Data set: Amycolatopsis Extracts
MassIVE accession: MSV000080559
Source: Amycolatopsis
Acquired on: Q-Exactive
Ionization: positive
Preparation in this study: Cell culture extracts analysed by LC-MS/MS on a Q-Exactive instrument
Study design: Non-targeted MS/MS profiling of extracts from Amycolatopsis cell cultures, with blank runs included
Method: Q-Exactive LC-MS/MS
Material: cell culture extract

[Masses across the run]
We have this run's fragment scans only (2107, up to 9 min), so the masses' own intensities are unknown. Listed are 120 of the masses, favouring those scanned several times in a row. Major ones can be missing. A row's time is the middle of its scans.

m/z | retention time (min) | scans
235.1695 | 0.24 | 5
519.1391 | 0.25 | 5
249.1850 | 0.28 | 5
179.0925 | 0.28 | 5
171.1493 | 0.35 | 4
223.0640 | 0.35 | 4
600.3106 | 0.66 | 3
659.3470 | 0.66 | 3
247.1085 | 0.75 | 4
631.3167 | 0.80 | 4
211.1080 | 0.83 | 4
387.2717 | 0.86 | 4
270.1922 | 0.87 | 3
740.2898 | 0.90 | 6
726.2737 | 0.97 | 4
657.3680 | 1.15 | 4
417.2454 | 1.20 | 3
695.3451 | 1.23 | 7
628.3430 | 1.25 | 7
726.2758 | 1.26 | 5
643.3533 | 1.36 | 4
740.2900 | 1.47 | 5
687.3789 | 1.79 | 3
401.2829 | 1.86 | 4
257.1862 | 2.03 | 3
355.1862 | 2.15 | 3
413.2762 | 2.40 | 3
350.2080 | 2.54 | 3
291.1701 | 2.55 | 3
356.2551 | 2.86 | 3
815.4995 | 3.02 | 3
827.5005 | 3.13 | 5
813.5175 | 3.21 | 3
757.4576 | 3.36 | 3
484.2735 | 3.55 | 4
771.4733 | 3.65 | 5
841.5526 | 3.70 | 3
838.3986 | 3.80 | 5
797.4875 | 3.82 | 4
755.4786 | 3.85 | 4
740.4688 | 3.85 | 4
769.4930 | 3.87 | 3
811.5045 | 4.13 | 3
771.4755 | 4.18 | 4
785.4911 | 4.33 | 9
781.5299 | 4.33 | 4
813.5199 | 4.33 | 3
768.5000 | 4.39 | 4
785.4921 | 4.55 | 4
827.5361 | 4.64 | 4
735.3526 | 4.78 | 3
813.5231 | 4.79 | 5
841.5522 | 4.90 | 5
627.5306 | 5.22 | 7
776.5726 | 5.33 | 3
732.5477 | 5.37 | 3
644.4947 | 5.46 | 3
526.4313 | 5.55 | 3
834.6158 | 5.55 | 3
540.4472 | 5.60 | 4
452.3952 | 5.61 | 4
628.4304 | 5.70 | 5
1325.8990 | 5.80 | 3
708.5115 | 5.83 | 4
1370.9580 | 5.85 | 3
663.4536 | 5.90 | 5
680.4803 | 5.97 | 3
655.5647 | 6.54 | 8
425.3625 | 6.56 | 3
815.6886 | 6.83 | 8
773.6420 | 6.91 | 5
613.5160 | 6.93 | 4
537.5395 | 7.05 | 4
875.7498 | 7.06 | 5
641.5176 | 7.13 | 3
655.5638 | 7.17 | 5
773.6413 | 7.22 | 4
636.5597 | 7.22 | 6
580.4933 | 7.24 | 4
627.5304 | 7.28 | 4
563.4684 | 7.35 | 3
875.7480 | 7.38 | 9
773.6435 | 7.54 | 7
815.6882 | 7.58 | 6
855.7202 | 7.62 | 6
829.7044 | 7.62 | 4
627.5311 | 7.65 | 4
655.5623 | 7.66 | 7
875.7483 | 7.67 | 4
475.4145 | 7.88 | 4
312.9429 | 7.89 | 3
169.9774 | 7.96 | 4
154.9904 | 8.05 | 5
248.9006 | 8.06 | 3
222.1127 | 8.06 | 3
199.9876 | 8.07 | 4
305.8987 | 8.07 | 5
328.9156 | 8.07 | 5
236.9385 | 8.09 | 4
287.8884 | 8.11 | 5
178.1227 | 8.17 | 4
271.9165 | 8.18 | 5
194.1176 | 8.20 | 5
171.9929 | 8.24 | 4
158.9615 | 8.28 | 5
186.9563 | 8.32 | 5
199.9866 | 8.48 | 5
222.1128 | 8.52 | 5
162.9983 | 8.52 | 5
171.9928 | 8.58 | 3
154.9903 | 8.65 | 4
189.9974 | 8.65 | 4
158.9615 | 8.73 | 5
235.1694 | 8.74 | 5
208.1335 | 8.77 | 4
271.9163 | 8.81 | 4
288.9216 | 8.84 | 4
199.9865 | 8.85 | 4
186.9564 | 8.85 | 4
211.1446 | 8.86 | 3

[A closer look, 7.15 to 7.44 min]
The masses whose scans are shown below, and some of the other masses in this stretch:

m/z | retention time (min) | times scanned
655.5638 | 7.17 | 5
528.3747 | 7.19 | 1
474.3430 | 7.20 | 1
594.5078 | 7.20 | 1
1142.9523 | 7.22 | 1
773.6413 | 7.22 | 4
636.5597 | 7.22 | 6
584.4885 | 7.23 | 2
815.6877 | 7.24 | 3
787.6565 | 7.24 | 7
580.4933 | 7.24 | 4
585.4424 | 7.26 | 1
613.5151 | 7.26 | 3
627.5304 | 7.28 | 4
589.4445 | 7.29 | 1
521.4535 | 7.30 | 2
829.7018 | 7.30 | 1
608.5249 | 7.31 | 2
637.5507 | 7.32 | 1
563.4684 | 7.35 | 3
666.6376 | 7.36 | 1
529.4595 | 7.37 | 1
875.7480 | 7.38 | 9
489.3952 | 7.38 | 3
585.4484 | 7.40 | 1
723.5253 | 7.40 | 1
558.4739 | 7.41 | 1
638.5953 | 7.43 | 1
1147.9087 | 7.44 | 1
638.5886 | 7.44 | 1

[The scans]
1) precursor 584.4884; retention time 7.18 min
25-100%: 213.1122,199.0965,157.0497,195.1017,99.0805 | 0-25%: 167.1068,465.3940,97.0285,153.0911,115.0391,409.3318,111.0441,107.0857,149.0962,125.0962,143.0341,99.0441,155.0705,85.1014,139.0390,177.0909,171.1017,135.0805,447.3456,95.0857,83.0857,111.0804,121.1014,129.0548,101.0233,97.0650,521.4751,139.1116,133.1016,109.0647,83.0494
Ion C34H66NO6+, likely [M+NH4]+ of C34H62O6; structure open. Confidence 0.82.
Peaks: 83.0857 C6H11+; 85.1014 C6H13+; 95.0857 C7H11+; 97.0285 C5H5O2+; 97.0650 C6H9O+; 99.0441 C5H7O2+; 99.0805 C6H11O+; 101.0233 C4H5O3+; 107.0857 C8H11+; 111.0441 C6H7O2+; 111.0804 C7H11O+; 115.0391 C5H7O3+; 121.1014 C9H13+; 125.0962 C8H13O+; 129.0548 C6H9O3+; 135.0805 C9H11O+; 139.0390 C7H7O3+; 143.0341 C6H7O4+; 149.0962 C10H13O+; 153.0911 C9H13O2+; 155.0705 C8H11O3+; 157.0497 C7H9O4+; 167.1068 C10H15O2+; 171.1017 C9H15O3+; 177.0909 C11H13O2+; 195.1017 C11H15O3+; 199.0965 C10H15O4+; 213.1122 C11H17O4+; 409.3318 C25H45O4+; 465.3940 C29H53O4+

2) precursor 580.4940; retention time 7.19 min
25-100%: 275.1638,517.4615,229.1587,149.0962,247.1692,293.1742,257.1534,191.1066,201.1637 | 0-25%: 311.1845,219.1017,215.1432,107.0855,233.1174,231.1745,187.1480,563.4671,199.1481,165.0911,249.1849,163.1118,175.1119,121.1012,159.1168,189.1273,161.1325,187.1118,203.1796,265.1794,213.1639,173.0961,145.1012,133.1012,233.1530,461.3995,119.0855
Ion C35H66NO5+, likely [M+NH4]+ of C35H62O5; structure open. Confidence 0.98.
Peaks: 107.0855 C8H11+; 121.1012 C9H13+; 133.1012 C10H13+; 145.1012 C11H13+; 149.0962 C10H13O+; 159.1168 C12H15+; 161.1325 C12H17+; 163.1118 C11H15O+; 165.0911 C10H13O2+; 173.0961 C12H13O+; 175.1119 C12H15O+; 187.1118 C13H15O+; 187.1480 C14H19+; 189.1273 C13H17O+; 191.1066 C12H15O2+; 199.1481 C15H19+; 201.1637 C15H21+; 203.1796 C15H23+; 213.1639 C16H21+; 215.1432 C15H19O+; 219.1017 C13H15O3+; 229.1587 C16H21O+; 231.1745 C16H23O+; 233.1174 C14H17O3+; 247.1692 C16H23O2+; 249.1849 C16H25O2+; 257.1534 C17H21O2+; 265.1794 C16H25O3+; 275.1638 C17H23O3+; 293.1742 C17H25O4+; 311.1845 C17H27O5+; 517.4615 C34H61O3+ (CH5NO2 lost); 563.4671 C35H63O5+ (NH3 lost)

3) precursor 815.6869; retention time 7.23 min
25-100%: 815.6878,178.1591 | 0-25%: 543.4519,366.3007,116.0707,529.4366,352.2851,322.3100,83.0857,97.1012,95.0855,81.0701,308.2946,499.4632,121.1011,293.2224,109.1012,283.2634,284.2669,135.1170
Fragments with one fitting formula: 116.0707 C5H10NO2+, 83.0857 C6H11+. No confident formula. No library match.

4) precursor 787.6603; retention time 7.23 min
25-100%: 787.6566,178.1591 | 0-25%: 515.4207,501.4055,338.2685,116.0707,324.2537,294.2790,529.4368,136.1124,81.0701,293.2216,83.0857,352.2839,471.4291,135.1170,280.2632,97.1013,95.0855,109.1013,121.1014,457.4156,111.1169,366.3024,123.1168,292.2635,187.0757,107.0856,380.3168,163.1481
Fragments with one fitting formula: 136.1124 C9H14N+, 135.1170 C10H15+, 116.0707 C5H10NO2+, 83.0857 C6H11+, 81.0701 C6H9+. No confident formula. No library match.

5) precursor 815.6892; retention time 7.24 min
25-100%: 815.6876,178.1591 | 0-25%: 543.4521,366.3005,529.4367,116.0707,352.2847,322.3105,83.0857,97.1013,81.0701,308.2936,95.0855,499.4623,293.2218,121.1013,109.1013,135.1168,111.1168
Fragments with one fitting formula: 116.0707 C5H10NO2+, 83.0857 C6H11+. No confident formula. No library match.

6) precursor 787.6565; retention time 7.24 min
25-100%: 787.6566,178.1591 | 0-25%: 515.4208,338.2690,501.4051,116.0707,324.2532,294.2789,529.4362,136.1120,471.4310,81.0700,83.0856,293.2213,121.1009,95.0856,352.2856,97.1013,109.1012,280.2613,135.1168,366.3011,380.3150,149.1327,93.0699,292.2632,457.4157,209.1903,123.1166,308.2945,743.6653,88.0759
Fragments with one fitting formula: 136.1120 C9H14N+, 121.1009 C9H13+, 116.0707 C5H10NO2+, 95.0856 C7H11+, 83.0856 C6H11+, 81.0700 C6H9+. No confident formula. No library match.

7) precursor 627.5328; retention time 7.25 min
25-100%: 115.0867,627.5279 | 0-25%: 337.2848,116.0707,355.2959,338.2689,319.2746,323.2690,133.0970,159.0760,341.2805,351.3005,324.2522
Ion C36H71N2O6+, likely [M+H]+ of C36H70N2O6; structure open. Confidence 0.99.
Peaks: 115.0867 C5H11N2O+; 116.0707 C5H10NO2+; 319.2746 C20H35N2O+; 323.2690 C19H35N2O2+; 337.2848 C20H37N2O2+; 338.2689 C20H36NO3+; 355.2959 C20H39N2O3+; 627.5279 precursor

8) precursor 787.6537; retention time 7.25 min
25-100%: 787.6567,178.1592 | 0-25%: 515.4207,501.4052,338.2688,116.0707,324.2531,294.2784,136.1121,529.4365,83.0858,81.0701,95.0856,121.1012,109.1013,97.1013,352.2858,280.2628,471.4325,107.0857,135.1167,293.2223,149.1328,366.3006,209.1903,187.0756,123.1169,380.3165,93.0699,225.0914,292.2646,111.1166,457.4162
Fragments with one fitting formula: 136.1121 C9H14N+, 121.1012 C9H13+, 116.0707 C5H10NO2+, 109.1013 C8H13+, 97.1013 C7H13+, 95.0856 C7H11+, 83.0858 C6H11+, 81.0701 C6H9+. No confident formula. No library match.

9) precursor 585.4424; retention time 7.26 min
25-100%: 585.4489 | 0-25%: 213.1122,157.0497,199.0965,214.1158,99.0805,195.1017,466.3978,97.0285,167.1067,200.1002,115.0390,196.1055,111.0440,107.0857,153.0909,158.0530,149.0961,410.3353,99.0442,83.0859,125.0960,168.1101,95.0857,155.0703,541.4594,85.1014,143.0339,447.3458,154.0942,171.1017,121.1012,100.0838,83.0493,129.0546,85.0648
Fragments with one fitting formula: 121.1012 C9H13+, 115.0390 C5H7O3+, 107.0857 C8H11+, 95.0857 C7H11+, 85.1014 C6H13+, 83.0859 C6H11+. No confident formula. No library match.

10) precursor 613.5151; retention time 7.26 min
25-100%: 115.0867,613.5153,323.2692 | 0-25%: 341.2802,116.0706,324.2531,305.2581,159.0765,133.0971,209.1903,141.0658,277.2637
Ion C35H69N2O6+, likely [M+H]+ of C35H68N2O6; structure open. Confidence 0.99.
Peaks: 115.0867 C5H11N2O+; 116.0706 C5H10NO2+; 305.2581 C19H33N2O+; 323.2692 C19H35N2O2+; 324.2531 C19H34NO3+; 341.2802 C19H37N2O3+; 613.5153 precursor
Chance of each structure for C35H68N2O6 [M+H]+: CCCCCCCCCCCCCC(O)CC(=O)OC(CCCCCCCCCCC)CC(=O)NC(CCCN)C(=O)O (in silico) 0.20; something else 0.80

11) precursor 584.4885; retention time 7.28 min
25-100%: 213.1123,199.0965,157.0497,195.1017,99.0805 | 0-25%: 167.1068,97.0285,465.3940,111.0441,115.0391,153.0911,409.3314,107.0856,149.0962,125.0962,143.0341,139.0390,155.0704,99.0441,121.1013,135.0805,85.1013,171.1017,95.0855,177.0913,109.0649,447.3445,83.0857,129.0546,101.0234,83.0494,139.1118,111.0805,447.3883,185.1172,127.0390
Ion C34H66NO6+, likely [M+NH4]+ of C34H62O6; structure open. Confidence 0.82.
Peaks: 83.0494 C5H7O+; 83.0857 C6H11+; 85.1013 C6H13+; 95.0855 C7H11+; 97.0285 C5H5O2+; 99.0441 C5H7O2+; 99.0805 C6H11O+; 101.0234 C4H5O3+; 107.0856 C8H11+; 109.0649 C7H9O+; 111.0441 C6H7O2+; 115.0391 C5H7O3+; 121.1013 C9H13+; 125.0962 C8H13O+; 129.0546 C6H9O3+; 135.0805 C9H11O+; 139.0390 C7H7O3+; 139.1118 C9H15O+; 143.0341 C6H7O4+; 149.0962 C10H13O+; 153.0911 C9H13O2+; 155.0704 C8H11O3+; 157.0497 C7H9O4+; 167.1068 C10H15O2+; 171.1017 C9H15O3+; 177.0913 C11H13O2+; 195.1017 C11H15O3+; 199.0965 C10H15O4+; 213.1123 C11H17O4+; 409.3314 C25H45O4+; 465.3940 C29H53O4+

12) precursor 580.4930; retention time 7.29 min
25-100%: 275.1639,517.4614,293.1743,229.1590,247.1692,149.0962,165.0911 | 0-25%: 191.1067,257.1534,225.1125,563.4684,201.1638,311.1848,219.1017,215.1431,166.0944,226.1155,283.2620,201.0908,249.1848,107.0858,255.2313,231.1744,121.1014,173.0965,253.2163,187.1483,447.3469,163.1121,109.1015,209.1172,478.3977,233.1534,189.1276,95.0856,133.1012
Ion C35H66NO5+, likely [M+NH4]+ of C35H62O5; structure open. Confidence 0.96.
Peaks: 95.0856 C7H11+; 107.0858 C8H11+; 109.1015 C8H13+; 121.1014 C9H13+; 133.1012 C10H13+; 149.0962 C10H13O+; 163.1121 C11H15O+; 165.0911 C10H13O2+; 173.0965 C12H13O+; 187.1483 C14H19+; 189.1276 C13H17O+; 191.1067 C12H15O2+; 201.0908 C13H13O2+; 201.1638 C15H21+; 209.1172 C12H17O3+; 215.1431 C15H19O+; 219.1017 C13H15O3+; 225.1125 C12H17O4+; 229.1590 C16H21O+; 231.1744 C16H23O+; 233.1534 C15H21O2+; 247.1692 C16H23O2+; 249.1848 C16H25O2+; 253.2163 C16H29O2+; 255.2313 C16H31O2+; 257.1534 C17H21O2+; 275.1639 C17H23O3+; 283.2620 C18H35O2+; 293.1743 C17H25O4+; 311.1848 C17H27O5+; 517.4614 C34H61O3+ (CH5NO2 lost); 563.4684 C35H63O5+ (NH3 lost)

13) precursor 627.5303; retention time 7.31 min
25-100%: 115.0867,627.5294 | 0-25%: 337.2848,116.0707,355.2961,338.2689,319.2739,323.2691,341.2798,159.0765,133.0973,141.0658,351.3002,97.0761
Ion C36H71N2O6+, likely [M+H]+ of C36H70N2O6; structure open. Confidence 0.99. Class: Carboxylic acids and derivatives.
Peaks: 115.0867 C5H11N2O+; 116.0707 C5H10NO2+; 319.2739 C20H35N2O+; 323.2691 C19H35N2O2+; 337.2848 C20H37N2O2+; 338.2689 C20H36NO3+; 355.2961 C20H39N2O3+; 627.5294 precursor

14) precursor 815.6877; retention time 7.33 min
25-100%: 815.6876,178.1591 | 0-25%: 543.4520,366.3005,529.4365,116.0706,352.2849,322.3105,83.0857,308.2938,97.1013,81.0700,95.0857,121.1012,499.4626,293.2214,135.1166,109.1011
Fragments with one fitting formula: 116.0706 C5H10NO2+, 83.0857 C6H11+. No confident formula. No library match.

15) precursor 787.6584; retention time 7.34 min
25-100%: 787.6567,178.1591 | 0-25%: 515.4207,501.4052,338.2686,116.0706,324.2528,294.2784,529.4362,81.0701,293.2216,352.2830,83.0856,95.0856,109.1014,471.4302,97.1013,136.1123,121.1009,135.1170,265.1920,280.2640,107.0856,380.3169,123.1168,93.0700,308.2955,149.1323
Fragments with one fitting formula: 136.1123 C9H14N+, 116.0706 C5H10NO2+, 109.1014 C8H13+, 97.1013 C7H13+, 95.0856 C7H11+, 83.0856 C6H11+, 81.0701 C6H9+. No confident formula. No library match.

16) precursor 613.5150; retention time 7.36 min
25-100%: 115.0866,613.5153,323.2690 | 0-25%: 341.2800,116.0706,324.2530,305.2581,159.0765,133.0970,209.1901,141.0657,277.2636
Ion C35H69N2O6+, likely [M+H]+ of C35H68N2O6; structure open. Confidence 0.99. Class: Carboxylic acids and derivatives.
Peaks: 115.0866 C5H11N2O+; 116.0706 C5H10NO2+; 305.2581 C19H33N2O+; 323.2690 C19H35N2O2+; 324.2530 C19H34NO3+; 341.2800 C19H37N2O3+; 613.5153 precursor
Chance of each structure for C35H68N2O6 [M+H]+: CCCCCCCCCCCCCC(O)CC(=O)OC(CCCCCCCCCCC)CC(=O)NC(CCCN)C(=O)O (in silico) 0.20; something else 0.80

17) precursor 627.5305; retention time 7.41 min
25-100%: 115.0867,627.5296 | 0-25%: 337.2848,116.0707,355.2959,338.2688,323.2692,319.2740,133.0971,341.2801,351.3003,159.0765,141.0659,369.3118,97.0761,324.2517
Ion C36H71N2O6+, likely [M+H]+ of C36H70N2O6; structure open. Confidence 0.99.
Peaks: 115.0867 C5H11N2O+; 116.0707 C5H10NO2+; 319.2740 C20H35N2O+; 323.2692 C19H35N2O2+; 337.2848 C20H37N2O2+; 338.2688 C20H36NO3+; 355.2959 C20H39N2O3+; 627.5296 precursor

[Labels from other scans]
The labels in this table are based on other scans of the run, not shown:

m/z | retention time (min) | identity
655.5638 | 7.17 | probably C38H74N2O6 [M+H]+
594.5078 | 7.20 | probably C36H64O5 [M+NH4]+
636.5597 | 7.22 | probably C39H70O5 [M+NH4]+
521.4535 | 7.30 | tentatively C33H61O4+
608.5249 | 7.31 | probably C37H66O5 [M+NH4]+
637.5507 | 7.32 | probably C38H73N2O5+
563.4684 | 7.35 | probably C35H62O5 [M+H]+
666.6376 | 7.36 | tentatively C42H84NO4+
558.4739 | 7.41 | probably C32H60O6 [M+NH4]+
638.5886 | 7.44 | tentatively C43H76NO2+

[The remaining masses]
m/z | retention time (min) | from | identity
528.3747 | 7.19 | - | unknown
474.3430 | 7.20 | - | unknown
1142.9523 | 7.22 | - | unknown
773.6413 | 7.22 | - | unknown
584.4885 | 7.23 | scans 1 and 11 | probably C34H62O6 [M+NH4]+
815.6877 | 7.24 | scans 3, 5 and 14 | unknown
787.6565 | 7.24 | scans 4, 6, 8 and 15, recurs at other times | unknown (perhaps background, or a peak's tail)
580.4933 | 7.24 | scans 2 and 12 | probably C35H62O5 [M+NH4]+
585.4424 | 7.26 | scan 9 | unknown
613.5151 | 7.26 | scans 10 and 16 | probably C35H68N2O6 [M+H]+
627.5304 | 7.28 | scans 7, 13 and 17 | probably C36H70N2O6 [M+H]+
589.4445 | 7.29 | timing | probably [M+Na]+ of the molecule that gives 584.4885 (C34H62O6)
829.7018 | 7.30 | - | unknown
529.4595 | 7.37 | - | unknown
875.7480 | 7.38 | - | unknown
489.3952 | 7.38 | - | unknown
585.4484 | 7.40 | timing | probably [M+Na]+ of the molecule that gives 563.4684 (C35H62O5)
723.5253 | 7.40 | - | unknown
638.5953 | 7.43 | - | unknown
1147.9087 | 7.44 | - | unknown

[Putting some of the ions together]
- At 7.23 min, 2 masses probably come from one molecule, C34H62O6: 584.4885 [M+NH4]+ and 589.4445 [M+Na]+.
- At 7.35 min, 2 masses probably come from one molecule, C35H62O5: 563.4684 [M+H]+ and 585.4484 [M+Na]+.